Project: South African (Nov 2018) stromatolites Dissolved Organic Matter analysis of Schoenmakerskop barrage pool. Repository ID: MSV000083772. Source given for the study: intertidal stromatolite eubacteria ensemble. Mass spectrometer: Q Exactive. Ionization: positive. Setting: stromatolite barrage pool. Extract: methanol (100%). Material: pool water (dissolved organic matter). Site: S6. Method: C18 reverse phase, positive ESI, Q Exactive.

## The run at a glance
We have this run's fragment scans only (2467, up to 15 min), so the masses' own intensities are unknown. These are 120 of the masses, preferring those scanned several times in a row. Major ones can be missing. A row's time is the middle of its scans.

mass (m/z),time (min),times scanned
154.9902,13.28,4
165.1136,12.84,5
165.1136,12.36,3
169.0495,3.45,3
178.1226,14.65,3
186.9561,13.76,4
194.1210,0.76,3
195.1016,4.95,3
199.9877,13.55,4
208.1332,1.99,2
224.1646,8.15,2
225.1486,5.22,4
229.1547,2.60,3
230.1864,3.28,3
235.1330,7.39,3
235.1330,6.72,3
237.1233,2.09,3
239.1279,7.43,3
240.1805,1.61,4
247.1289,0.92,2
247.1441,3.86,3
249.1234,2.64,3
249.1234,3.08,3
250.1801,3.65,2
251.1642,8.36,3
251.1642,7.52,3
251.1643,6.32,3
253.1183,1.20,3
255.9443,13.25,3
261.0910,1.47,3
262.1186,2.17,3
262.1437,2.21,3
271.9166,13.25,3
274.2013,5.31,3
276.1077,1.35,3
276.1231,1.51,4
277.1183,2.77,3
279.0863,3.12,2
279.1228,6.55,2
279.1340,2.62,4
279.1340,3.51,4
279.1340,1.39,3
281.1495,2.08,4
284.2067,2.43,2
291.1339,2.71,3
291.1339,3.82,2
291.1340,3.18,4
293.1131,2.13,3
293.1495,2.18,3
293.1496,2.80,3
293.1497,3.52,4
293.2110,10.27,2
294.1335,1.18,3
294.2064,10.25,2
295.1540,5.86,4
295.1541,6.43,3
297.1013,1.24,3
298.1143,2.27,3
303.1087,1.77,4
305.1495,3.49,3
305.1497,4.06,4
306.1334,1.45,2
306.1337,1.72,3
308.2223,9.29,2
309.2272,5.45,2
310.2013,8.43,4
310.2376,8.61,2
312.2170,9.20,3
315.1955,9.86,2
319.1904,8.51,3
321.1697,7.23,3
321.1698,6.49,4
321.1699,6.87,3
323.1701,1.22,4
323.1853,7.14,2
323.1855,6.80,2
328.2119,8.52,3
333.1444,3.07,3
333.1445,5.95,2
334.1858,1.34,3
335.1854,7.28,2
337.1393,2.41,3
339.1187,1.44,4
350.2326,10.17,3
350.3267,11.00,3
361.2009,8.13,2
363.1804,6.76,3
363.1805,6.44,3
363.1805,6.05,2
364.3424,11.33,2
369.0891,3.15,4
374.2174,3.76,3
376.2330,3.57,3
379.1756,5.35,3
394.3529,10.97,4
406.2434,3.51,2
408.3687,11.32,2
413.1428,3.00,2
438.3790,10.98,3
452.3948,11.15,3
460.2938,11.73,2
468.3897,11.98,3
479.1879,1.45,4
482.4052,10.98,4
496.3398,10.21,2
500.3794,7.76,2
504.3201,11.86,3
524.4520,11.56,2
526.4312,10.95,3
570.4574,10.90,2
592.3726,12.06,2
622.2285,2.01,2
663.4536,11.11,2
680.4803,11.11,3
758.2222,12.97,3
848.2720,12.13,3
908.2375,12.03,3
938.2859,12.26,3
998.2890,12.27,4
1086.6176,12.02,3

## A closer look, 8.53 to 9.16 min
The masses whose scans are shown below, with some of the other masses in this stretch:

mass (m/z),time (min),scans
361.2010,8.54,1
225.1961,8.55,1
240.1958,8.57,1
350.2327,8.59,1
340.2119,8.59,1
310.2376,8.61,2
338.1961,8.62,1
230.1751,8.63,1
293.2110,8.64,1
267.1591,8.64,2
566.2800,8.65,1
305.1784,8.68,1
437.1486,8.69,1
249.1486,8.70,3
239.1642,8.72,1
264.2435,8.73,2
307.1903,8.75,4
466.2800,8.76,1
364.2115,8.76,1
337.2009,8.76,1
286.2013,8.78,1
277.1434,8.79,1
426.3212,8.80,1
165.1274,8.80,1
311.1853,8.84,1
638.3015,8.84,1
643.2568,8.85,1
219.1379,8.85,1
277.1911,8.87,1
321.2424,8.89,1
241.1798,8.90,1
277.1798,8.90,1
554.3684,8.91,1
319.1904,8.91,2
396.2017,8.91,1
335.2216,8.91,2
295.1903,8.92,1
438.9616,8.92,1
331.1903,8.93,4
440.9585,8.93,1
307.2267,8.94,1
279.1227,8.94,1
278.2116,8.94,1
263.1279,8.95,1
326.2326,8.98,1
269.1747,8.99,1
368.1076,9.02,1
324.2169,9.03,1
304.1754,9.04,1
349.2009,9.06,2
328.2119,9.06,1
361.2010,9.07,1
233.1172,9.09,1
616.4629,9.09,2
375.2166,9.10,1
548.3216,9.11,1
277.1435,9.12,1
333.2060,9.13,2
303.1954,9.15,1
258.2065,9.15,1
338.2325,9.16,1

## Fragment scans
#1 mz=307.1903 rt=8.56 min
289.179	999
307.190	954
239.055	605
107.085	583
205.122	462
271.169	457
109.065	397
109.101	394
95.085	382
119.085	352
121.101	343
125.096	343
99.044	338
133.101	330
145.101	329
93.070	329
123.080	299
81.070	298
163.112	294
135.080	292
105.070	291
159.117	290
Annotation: The ion is C18H27O4+. Estimated probability 0.99.
Peaks: 307.190 = C18H27O4+ (precursor); 289.179 = C18H25O3+; 271.169 = C18H23O2+; 205.122 = C13H17O2+; 163.112 = C11H15O+; 159.117 = C12H15+; 145.101 = C11H13+; 125.096 = C8H13O+; 119.085 = C9H11+; 109.101 = C8H13+; 109.065 = C7H9O+; 107.085 = C8H11+; 105.070 = C8H9+; 99.044 = C5H7O2+; 95.085 = C7H11+; 93.070 = C7H9+; 81.070 = C6H9+

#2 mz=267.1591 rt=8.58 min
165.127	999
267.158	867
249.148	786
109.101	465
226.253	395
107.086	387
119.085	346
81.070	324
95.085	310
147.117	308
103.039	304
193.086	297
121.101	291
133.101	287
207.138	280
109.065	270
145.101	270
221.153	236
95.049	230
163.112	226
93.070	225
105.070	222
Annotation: The ion is C15H23O4+. Estimated probability 1.00.
Peaks: 267.158 = C15H23O4+ (precursor); 249.148 = C15H21O3+; 221.153 = C14H21O2+; 207.138 = C13H19O2+; 193.086 = C11H13O3+; 165.127 = C11H17O+; 163.112 = C11H15O+; 147.117 = C11H15+; 145.101 = C11H13+; 119.085 = C9H11+; 109.101 = C8H13+; 109.065 = C7H9O+; 107.086 = C8H11+; 105.070 = C8H9+; 103.039 = C4H7O3+; 95.085 = C7H11+; 95.049 = C6H7O+; 93.070 = C7H9+; 81.070 = C6H9+

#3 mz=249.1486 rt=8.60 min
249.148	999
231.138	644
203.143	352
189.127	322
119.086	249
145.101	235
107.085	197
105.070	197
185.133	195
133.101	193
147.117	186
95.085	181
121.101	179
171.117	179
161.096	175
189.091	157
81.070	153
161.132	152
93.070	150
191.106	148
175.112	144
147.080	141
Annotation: The ion is C15H21O3+. Estimated probability 1.00. Class: Prenol lipids.
Peaks: 249.148 = C15H21O3+ (precursor); 231.138 = C15H19O2+; 203.143 = C14H19O+; 191.106 = C12H15O2+; 189.127 = C13H17O+; 189.091 = C12H13O2+; 185.133 = C14H17+; 175.112 = C12H15O+; 171.117 = C13H15+; 161.132 = C12H17+; 161.096 = C11H13O+; 147.117 = C11H15+; 147.080 = C10H11O+; 145.101 = C11H13+; 119.086 = C9H11+; 107.085 = C8H11+; 105.070 = C8H9+; 95.085 = C7H11+; 93.070 = C7H9+; 81.070 = C6H9+

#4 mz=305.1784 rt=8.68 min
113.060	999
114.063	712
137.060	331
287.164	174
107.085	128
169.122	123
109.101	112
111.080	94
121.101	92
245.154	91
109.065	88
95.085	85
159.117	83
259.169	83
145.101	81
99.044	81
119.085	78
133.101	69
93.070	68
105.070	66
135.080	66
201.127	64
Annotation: By mass alone: 169.122 C10H17O2+, 159.117 C12H15+, 145.101 C11H13+, 119.085 C9H11+, 113.060 C6H9O2+, 111.080 C7H11O+, 109.101 C8H13+, 107.085 C8H11+, 105.070 C8H9+, 99.044 C5H7O2+, 95.085 C7H11+, 93.070 C7H9+. No formula scored well. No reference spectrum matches.

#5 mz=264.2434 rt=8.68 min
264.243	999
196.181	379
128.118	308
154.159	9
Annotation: The ion is C16H30N3+. Estimated probability 0.98.
Peaks: 264.243 = C16H30N3+ (precursor); 196.181 = C11H22N3+; 128.118 = C6H14N3+

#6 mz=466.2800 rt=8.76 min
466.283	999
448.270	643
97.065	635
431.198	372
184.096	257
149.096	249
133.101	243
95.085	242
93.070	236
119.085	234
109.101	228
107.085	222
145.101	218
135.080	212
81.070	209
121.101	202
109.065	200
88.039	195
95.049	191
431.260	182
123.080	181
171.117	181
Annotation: Neutral losses: H2O to 448.270. By mass alone: 171.117 C13H15+, 149.096 C10H13O+, 145.101 C11H13+, 119.085 C9H11+, 109.101 C8H13+, 109.065 C7H9O+, 107.085 C8H11+, 97.065 C6H9O+, 95.085 C7H11+, 95.049 C6H7O+, 93.070 C7H9+, 88.039 C3H6NO2+, 81.070 C6H9+. No formula scored well. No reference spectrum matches.

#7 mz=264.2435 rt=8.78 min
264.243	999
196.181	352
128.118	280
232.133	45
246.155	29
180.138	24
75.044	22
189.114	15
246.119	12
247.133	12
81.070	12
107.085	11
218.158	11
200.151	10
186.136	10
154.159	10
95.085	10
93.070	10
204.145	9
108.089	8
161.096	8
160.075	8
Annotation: C16H30N3+; most likely C16H29N3 as [M+H]+. No structure assigned. Estimated probability 0.86.
Peaks: 264.243 = C16H30N3+ (precursor); 196.181 = C11H22N3+; 128.118 = C6H14N3+
Ranked candidates for C16H29N3 [M+H]+: 1,2,3-tris(3-methylbut-2-enyl)guanidine, CC(C)=CCN=C(NCC=C(C)C)NCC=C(C)C 21%; CC(C)=CCNC(=N)N(CC=C(C)C)CC=C(C)C (in silico) 13%; something else 66%

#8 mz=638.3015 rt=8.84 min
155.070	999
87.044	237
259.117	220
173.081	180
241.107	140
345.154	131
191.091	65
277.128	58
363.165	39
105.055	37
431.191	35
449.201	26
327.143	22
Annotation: [M+NH4]+ of C28H44O15, probably CC(O)CC(=O)OC(C)CC(=O)OC(C)CC(=O)OC(C)CC(=O)OC(C)CC(=O)OC(C)CC(=O)OC(C)CC(=O)O. Estimated probability 0.75.
Peaks: 345.154 = C16H25O8+; 277.128 = C12H21O7+; 259.117 = C12H19O6+; 241.107 = C12H17O5+; 191.091 = C8H15O5+; 173.081 = C8H13O4+; 155.070 = C8H11O3+; 87.044 = C4H7O2+
Ranked candidates for C28H44O15 [M+NH4]+: CC(O)CC(=O)OC(C)CC(=O)OC(C)CC(=O)OC(C)CC(=O)OC(C)CC(=O)OC(C)CC(=O)OC(C)CC(=O)O 75%; something else 25%

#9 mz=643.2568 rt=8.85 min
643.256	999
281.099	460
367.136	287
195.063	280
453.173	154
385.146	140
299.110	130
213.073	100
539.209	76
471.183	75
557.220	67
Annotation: Comes out with scan 8, and together they fit one molecule, C28H44O15, as [M+NH4]+ there and [M+Na]+ here. [M+Na]+ of C28H44O15, probably CC(O)CC(=O)OC(C)CC(=O)OC(C)CC(=O)OC(C)CC(=O)OC(C)CC(=O)OC(C)CC(=O)OC(C)CC(=O)O. Estimated probability 0.80. Class: Carboxylic acids and derivatives.
Peaks: 643.256 = C28H44NaO15+ (precursor); 557.220 = C24H38NaO13+; 539.209 = C24H36NaO12+; 471.183 = C20H32NaO11+; 453.173 = C20H30NaO10+; 385.146 = C16H26NaO9+; 367.136 = C16H24NaO8+; 299.110 = C12H20NaO7+; 281.099 = C12H18NaO6+; 213.073 = C8H14NaO5+; 195.063 = C8H12NaO4+
Ranked candidates for C28H44O15 [M+Na]+: CC(O)CC(=O)OC(C)CC(=O)OC(C)CC(=O)OC(C)CC(=O)OC(C)CC(=O)OC(C)CC(=O)OC(C)CC(=O)O 80%; something else 20%

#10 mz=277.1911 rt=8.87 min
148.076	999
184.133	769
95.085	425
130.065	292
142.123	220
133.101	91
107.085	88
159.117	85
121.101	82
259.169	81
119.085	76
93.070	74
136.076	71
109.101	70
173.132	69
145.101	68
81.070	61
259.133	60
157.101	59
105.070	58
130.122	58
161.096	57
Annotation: C16H25N2O2+; most likely C16H24N2O2 as [M+H]+. No structure assigned. Estimated probability 0.81.
Peaks: 184.133 = C10H18NO2+; 173.132 = C13H17+; 161.096 = C11H13O+; 159.117 = C12H15+; 157.101 = C12H13+; 148.076 = C9H10NO+; 145.101 = C11H13+; 142.123 = C8H16NO+; 136.076 = C8H10NO+; 130.122 = C7H16NO+; 130.065 = C9H8N+; 119.085 = C9H11+; 109.101 = C8H13+; 107.085 = C8H11+; 105.070 = C8H9+; 95.085 = C7H11+; 93.070 = C7H9+; 81.070 = C6H9+

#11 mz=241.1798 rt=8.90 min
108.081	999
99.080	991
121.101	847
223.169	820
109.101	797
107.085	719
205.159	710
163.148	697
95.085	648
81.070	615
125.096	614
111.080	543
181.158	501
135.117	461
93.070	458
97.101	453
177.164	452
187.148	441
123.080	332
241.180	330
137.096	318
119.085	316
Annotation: The ion is C14H25O3+. Estimated probability 0.99.
Peaks: 241.180 = C14H25O3+ (precursor); 223.169 = C14H23O2+; 205.159 = C14H21O+; 187.148 = C14H19+; 181.158 = C12H21O+; 177.164 = C13H21+; 163.148 = C12H19+; 137.096 = C9H13O+; 135.117 = C10H15+; 125.096 = C8H13O+; 119.085 = C9H11+; 111.080 = C7H11O+; 109.101 = C8H13+; 107.085 = C8H11+; 99.080 = C6H11O+; 97.101 = C7H13+; 95.085 = C7H11+; 93.070 = C7H9+; 81.070 = C6H9+

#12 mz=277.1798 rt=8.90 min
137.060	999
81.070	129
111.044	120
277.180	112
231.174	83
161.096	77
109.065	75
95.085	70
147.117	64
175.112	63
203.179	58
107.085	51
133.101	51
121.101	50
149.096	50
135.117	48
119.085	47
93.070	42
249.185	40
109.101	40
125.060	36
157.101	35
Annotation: The ion is C17H25O3+. Estimated probability 1.00.
Peaks: 277.180 = C17H25O3+ (precursor); 249.185 = C16H25O2+; 231.174 = C16H23O+; 203.179 = C15H23+; 175.112 = C12H15O+; 161.096 = C11H13O+; 149.096 = C10H13O+; 147.117 = C11H15+; 137.060 = C8H9O2+; 135.117 = C10H15+; 119.085 = C9H11+; 111.044 = C6H7O2+; 109.065 = C7H9O+; 107.085 = C8H11+; 95.085 = C7H11+; 93.070 = C7H9+; 81.070 = C6H9+

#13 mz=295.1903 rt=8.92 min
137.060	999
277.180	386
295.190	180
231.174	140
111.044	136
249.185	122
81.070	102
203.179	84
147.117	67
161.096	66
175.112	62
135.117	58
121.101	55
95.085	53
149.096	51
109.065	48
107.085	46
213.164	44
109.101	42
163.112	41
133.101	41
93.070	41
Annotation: C17H27O4+; most likely C17H26O4 as [M+H]+. No structure assigned. Estimated probability 0.85.
Peaks: 295.190 = C17H27O4+ (precursor); 277.180 = C17H25O3+; 249.185 = C16H25O2+; 231.174 = C16H23O+; 213.164 = C16H21+; 203.179 = C15H23+; 175.112 = C12H15O+; 163.112 = C11H15O+; 161.096 = C11H13O+; 149.096 = C10H13O+; 147.117 = C11H15+; 137.060 = C8H9O2+; 135.117 = C10H15+; 111.044 = C6H7O2+; 109.101 = C8H13+; 109.065 = C7H9O+; 107.085 = C8H11+; 95.085 = C7H11+; 93.070 = C7H9+; 81.070 = C6H9+

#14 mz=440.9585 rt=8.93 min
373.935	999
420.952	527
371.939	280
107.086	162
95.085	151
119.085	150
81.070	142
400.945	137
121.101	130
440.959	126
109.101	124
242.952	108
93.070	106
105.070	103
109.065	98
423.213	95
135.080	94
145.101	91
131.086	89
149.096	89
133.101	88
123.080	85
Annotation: Neutral losses: HF to 420.952. By mass alone: 149.096 C10H13O+, 145.101 C11H13+, 131.086 C10H11+, 119.085 C9H11+, 109.101 C8H13+, 109.065 C7H9O+, 107.086 C8H11+, 105.070 C8H9+, 95.085 C7H11+, 93.070 C7H9+, 81.070 C6H9+. No formula scored well. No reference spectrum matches.

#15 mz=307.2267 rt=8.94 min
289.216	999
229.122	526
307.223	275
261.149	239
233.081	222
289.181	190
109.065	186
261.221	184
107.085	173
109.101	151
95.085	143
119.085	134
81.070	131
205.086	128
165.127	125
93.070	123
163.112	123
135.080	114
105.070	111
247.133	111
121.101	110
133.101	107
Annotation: The ion is C19H31O3+. Estimated probability 1.00.
Peaks: 307.223 = C19H31O3+ (precursor); 289.216 = C19H29O2+; 261.221 = C18H29O+; 165.127 = C11H17O+; 163.112 = C11H15O+; 119.085 = C9H11+; 109.101 = C8H13+; 109.065 = C7H9O+; 107.085 = C8H11+; 105.070 = C8H9+; 95.085 = C7H11+; 93.070 = C7H9+; 81.070 = C6H9+

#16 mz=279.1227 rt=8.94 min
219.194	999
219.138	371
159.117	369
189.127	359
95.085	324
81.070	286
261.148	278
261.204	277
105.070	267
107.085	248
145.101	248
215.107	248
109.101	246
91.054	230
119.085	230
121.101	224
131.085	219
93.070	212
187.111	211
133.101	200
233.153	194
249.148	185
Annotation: C15H19O5+; most likely C15H18O5 as [M+H]+. No structure assigned. Estimated probability 0.92.
Peaks: 215.107 = C14H15O2+; 189.127 = C13H17O+; 187.111 = C13H15O+; 159.117 = C12H15+; 145.101 = C11H13+; 131.085 = C10H11+; 119.085 = C9H11+; 109.101 = C8H13+; 107.085 = C8H11+; 105.070 = C8H9+; 95.085 = C7H11+; 93.070 = C7H9+; 91.054 = C7H7+; 81.070 = C6H9+

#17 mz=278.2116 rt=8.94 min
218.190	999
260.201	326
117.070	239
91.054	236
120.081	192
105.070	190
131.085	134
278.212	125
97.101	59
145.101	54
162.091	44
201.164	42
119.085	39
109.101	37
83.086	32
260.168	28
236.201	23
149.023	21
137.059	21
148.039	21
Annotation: C17H28NO2+; most likely C17H27NO2 as [M+H]+. No structure assigned. Estimated probability 0.99.
Peaks: 278.212 = C17H28NO2+ (precursor); 260.201 = C17H26NO+; 218.190 = C15H24N+; 201.164 = C15H21+; 162.091 = C10H12NO+; 145.101 = C11H13+; 131.085 = C10H11+; 120.081 = C8H10N+; 117.070 = C9H9+; 105.070 = C8H9+; 97.101 = C7H13+; 91.054 = C7H7+
Ranked candidates for C17H27NO2 [M+H]+: CCCCCCC(O)C(Cc1ccccc1)NC(C)=O (in silico) 12%; something else 88%

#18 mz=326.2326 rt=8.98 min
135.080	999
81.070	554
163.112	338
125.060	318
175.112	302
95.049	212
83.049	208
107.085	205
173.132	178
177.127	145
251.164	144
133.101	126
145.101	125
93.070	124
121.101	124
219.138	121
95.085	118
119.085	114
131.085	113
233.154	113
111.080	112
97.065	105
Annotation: The ion is C18H32NO4+. Estimated probability 0.99.
Peaks: 251.164 = C15H23O3+; 233.154 = C15H21O2+; 177.127 = C12H17O+; 175.112 = C12H15O+; 173.132 = C13H17+; 163.112 = C11H15O+; 145.101 = C11H13+; 131.085 = C10H11+; 125.060 = C7H9O2+; 119.085 = C9H11+; 111.080 = C7H11O+; 107.085 = C8H11+; 97.065 = C6H9O+; 95.085 = C7H11+; 95.049 = C6H7O+; 93.070 = C7H9+; 83.049 = C5H7O+; 81.070 = C6H9+

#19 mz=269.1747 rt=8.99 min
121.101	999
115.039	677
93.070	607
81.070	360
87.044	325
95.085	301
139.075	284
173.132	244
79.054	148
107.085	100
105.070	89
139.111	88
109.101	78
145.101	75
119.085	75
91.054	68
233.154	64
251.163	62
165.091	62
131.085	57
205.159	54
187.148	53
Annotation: The ion is C15H25O4+. Estimated probability 0.99.
Peaks: 251.163 = C15H23O3+; 233.154 = C15H21O2+; 205.159 = C14H21O+; 187.148 = C14H19+; 173.132 = C13H17+; 165.091 = C10H13O2+; 145.101 = C11H13+; 139.111 = C9H15O+; 139.075 = C8H11O2+; 131.085 = C10H11+; 119.085 = C9H11+; 115.039 = C5H7O3+; 109.101 = C8H13+; 107.085 = C8H11+; 105.070 = C8H9+; 95.085 = C7H11+; 93.070 = C7H9+; 91.054 = C7H7+; 87.044 = C4H7O2+; 81.070 = C6H9+; 79.054 = C6H7+

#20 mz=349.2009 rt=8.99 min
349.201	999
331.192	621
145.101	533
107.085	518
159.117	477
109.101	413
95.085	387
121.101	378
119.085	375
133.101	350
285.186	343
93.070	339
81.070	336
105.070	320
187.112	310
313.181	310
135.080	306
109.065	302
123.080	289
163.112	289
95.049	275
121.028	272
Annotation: C20H29O5+; most likely C20H28O5 as [M+H]+. No structure assigned. Estimated probability 0.86.
Peaks: 349.201 = C20H29O5+ (precursor); 187.112 = C13H15O+; 163.112 = C11H15O+; 159.117 = C12H15+; 145.101 = C11H13+; 121.028 = C7H5O2+; 119.085 = C9H11+; 109.101 = C8H13+; 109.065 = C7H9O+; 107.085 = C8H11+; 105.070 = C8H9+; 95.085 = C7H11+; 95.049 = C6H7O+; 93.070 = C7H9+; 81.070 = C6H9+

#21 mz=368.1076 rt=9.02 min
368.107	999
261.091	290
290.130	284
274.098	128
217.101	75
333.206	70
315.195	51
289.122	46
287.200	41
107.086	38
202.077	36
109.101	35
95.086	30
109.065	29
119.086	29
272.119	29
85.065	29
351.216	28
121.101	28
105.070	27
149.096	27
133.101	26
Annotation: Tentatively CC(C)c1nc(N(C)S(C)(=O)=O)nc(-c2ccc(F)cc2)c1C(=O)O or a related isomer (C16H18FN3O4S, [M+H]+). Estimated probability 0.51.
Peaks: 368.107 = C16H19FN3O4S+ (precursor); 290.130 = C15H17FN3O2+; 289.122 = C15H16FN3O2+•; 274.098 = C14H13FN3O2+; 272.119 = C15H15FN3O+; 261.091 = C10H17N2O4S+; 202.077 = C11H9FN3+; 149.096 = C10H13O+; 119.086 = C9H11+; 109.101 = C8H13+; 109.065 = C7H9O+; 107.086 = C8H11+; 105.070 = C8H9+; 95.086 = C7H11+; 85.065 = C5H9O+
Ranked candidates for C16H18FN3O4S [M+H]+: CC(C)c1nc(N(C)S(C)(=O)=O)nc(-c2ccc(F)cc2)c1C(=O)O 28%; something else 72%

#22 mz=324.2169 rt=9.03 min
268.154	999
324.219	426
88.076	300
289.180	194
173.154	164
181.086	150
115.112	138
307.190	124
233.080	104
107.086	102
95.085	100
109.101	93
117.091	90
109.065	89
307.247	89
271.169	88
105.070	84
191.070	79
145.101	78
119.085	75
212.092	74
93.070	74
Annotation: The ion is C18H30NO4+. Estimated probability 0.99.
Peaks: 324.219 = C18H30NO4+ (precursor); 307.190 = C18H27O4+; 289.180 = C18H25O3+; 271.169 = C18H23O2+; 268.154 = C14H22NO4+; 212.092 = C10H14NO4+; 181.086 = C10H13O3+; 173.154 = C10H21O2+; 145.101 = C11H13+; 119.085 = C9H11+; 117.091 = C6H13O2+; 115.112 = C7H15O+; 109.101 = C8H13+; 109.065 = C7H9O+; 107.086 = C8H11+; 105.070 = C8H9+; 95.085 = C7H11+; 93.070 = C7H9+; 88.076 = C4H10NO+

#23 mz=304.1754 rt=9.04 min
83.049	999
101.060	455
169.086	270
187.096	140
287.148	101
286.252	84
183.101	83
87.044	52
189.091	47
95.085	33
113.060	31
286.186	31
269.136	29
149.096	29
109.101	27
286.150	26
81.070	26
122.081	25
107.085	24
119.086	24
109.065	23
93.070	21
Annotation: C14H26NO6+; most likely C14H22O6 as [M+NH4]+. No structure assigned. Estimated probability 0.96.
Peaks: 287.148 = C14H23O6+; 189.091 = C12H13O2+; 187.096 = C9H15O4+; 183.101 = C10H15O3+; 169.086 = C9H13O3+; 101.060 = C5H9O2+; 87.044 = C4H7O2+; 83.049 = C5H7O+

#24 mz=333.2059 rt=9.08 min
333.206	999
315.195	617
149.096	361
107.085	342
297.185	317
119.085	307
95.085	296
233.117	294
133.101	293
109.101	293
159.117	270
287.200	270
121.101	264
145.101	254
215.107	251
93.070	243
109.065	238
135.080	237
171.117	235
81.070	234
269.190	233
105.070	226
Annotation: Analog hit: 12,15-dihydroxy-7-methyl-8-oxabicyclo[11.3.0]hexadeca-2,10-dien-9-one | CC1CCCC=CC2CC(O)CC2C(O)C=CC(=O)O1 | [M+H-H2O]+ | delta +70.0419 | +C4H6O. That gives C20H29O4+. The formula is firmer than the structure.
Peaks: 333.206 = C20H29O4+ (precursor); 315.195 = C20H27O3+; 297.185 = C20H25O2+; 287.200 = C19H27O2+; 269.190 = C19H25O+; 233.117 = C14H17O3+; 171.117 = C13H15+; 159.117 = C12H15+; 149.096 = C10H13O+; 145.101 = C11H13+; 119.085 = C9H11+; 109.101 = C8H13+; 107.085 = C8H11+; 105.070 = C8H9+; 95.085 = C7H11+; 93.070 = C7H9+; 81.070 = C6H9+

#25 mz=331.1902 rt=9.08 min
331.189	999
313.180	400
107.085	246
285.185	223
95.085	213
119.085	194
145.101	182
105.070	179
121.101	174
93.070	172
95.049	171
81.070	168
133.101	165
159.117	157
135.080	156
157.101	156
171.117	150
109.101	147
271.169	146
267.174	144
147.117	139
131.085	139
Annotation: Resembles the [M+H-H2O]+ spectrum of 7-hydroxy-1,4a-dimethyl-9-oxo-7-propan-2-yl-2,3,4,4b,5,6,10,10a-octahydrophenanthrene-1-carboxylic acid (CC(C)C1(O)C=C2C(=O)CC3C(C)(C(=O)O)CCCC3(C)C2CC1, m/z 317.2111); the precursor differs by +O -H2. Ion formula C20H27O4+. The scaffold is a hypothesis.
Peaks: 331.189 = C20H27O4+ (precursor); 313.180 = C20H25O3+; 285.185 = C19H25O2+; 267.174 = C19H23O+; 171.117 = C13H15+; 159.117 = C12H15+; 157.101 = C12H13+; 147.117 = C11H15+; 145.101 = C11H13+; 131.085 = C10H11+; 119.085 = C9H11+; 109.101 = C8H13+; 107.085 = C8H11+; 105.070 = C8H9+; 95.085 = C7H11+; 95.049 = C6H7O+; 93.070 = C7H9+; 81.070 = C6H9+

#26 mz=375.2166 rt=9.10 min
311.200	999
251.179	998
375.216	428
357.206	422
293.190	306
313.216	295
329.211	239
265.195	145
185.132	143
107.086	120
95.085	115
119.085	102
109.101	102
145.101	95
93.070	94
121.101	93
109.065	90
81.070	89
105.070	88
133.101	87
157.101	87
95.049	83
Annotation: The ion is C22H31O5+. Estimated probability 1.00.
Peaks: 375.216 = C22H31O5+ (precursor); 357.206 = C22H29O4+; 329.211 = C21H29O3+; 313.216 = C21H29O2+; 311.200 = C21H27O2+; 293.190 = C21H25O+; 265.195 = C20H25+; 251.179 = C19H23+; 185.132 = C14H17+; 157.101 = C12H13+; 145.101 = C11H13+; 119.085 = C9H11+; 109.101 = C8H13+; 109.065 = C7H9O+; 107.086 = C8H11+; 105.070 = C8H9+; 95.085 = C7H11+; 95.049 = C6H7O+; 93.070 = C7H9+; 81.070 = C6H9+

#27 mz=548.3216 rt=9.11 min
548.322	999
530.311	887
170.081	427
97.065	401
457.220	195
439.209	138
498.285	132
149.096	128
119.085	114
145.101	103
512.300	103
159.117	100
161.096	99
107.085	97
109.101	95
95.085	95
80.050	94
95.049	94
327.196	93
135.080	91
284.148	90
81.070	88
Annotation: The ion is C30H46NO8+. Estimated probability 0.98.
Peaks: 548.322 = C30H46NO8+ (precursor); 530.311 = C30H44NO7+; 512.300 = C30H42NO6+; 498.285 = C29H40NO6+; 327.196 = C21H27O3+; 284.148 = C14H22NO5+; 170.081 = C8H12NO3+; 161.096 = C11H13O+; 159.117 = C12H15+; 149.096 = C10H13O+; 145.101 = C11H13+; 119.085 = C9H11+; 109.101 = C8H13+; 107.085 = C8H11+; 97.065 = C6H9O+; 95.085 = C7H11+; 95.049 = C6H7O+; 81.070 = C6H9+; 80.050 = C5H6N+

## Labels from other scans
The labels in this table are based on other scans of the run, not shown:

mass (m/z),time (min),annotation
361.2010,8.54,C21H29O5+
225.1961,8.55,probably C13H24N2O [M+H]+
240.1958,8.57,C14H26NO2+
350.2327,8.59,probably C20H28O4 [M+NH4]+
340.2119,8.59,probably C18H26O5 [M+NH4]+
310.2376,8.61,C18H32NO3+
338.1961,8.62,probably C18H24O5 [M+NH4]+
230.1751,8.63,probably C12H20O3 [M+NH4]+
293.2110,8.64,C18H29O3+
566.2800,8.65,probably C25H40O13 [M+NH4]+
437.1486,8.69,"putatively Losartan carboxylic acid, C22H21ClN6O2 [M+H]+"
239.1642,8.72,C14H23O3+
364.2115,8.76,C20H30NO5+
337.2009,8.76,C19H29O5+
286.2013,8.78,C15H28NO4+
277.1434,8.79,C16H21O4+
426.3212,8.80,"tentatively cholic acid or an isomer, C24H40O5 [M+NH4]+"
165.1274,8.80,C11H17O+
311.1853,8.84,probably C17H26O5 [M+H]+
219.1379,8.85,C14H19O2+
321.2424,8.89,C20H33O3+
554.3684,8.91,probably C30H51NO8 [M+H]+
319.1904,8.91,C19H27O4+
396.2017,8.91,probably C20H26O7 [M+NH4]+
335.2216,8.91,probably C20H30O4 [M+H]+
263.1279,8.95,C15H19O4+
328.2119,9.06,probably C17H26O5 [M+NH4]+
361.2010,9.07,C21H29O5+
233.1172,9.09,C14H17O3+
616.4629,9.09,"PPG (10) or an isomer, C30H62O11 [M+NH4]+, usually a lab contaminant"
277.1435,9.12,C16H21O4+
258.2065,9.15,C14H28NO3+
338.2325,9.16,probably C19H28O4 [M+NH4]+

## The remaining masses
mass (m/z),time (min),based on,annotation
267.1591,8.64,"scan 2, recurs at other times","C15H23O4+ (perhaps background, or a peak's tail)"
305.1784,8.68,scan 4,unlabelled
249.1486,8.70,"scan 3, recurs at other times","C15H21O3+ (perhaps background, or a peak's tail)"
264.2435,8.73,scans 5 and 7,probably C16H29N3 [M+H]+
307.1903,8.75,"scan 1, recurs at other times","C18H27O4+ (perhaps background, or a peak's tail)"
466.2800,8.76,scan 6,unlabelled
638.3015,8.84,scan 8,"likely CC(O)CC(=O)OC(C)CC(=O)OC(C)CC(=O)OC(C)CC(=O)OC(C)CC(=O)OC(C)CC(=O)OC(C)CC(=O)O, C28H44O15 [M+NH4]+, usually a lab contaminant"
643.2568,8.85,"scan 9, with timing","probably [M+Na]+ of the molecule that gives 638.3015 (C28H44O15), usually a lab contaminant"
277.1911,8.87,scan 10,probably C16H24N2O2 [M+H]+
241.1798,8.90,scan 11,C14H25O3+
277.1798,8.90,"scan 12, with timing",probably [M+H-H2O]+ of the molecule that gives 295.1903 (C17H26O4)
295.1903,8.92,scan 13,probably C17H26O4 [M+H]+
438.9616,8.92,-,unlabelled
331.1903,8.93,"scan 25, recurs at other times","C20H27O4+ (perhaps background, or a peak's tail)"
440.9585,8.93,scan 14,unlabelled
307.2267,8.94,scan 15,C19H31O3+
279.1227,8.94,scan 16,probably C15H18O5 [M+H]+
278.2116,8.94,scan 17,probably C17H27NO2 [M+H]+
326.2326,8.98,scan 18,C18H32NO4+
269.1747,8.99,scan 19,C15H25O4+
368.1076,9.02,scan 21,"tentatively CC(C)c1nc(N(C)S(C)(=O)=O)nc(-c2ccc(F)cc2)c1C(=O)O or an isomer, C16H18FN3O4S [M+H]+"
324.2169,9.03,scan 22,C18H30NO4+
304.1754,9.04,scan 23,probably C14H22O6 [M+NH4]+
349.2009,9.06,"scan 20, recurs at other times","probably C20H28O5 [M+H]+ (perhaps background, or a peak's tail)"
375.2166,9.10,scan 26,C22H31O5+
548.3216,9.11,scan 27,C30H46NO8+
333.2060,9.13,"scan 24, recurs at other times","C20H29O4+ (perhaps background, or a peak's tail)"
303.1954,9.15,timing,probably [M+H-H2O]+ of the molecule that gives 338.2325 (C19H28O4)

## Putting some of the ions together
- At 8.84 min, 2 masses probably come from one molecule, likely CC(O)CC(=O)OC(C)CC(=O)OC(C)CC(=O)OC(C)CC(=O)OC(C)CC(=O)OC(C)CC(=O)OC(C)CC(=O)O (C28H44O15), usually a lab contaminant: 638.3015 [M+NH4]+ and 643.2568 [M+Na]+.
- At 8.92 min, 2 masses probably come from one molecule, C17H26O4: 295.1903 [M+H]+ and 277.1798 [M+H-H2O]+.
- At 9.16 min, 2 masses probably come from one molecule, C19H28O4: 338.2325 [M+NH4]+ and 303.1954 [M+H-H2O]+.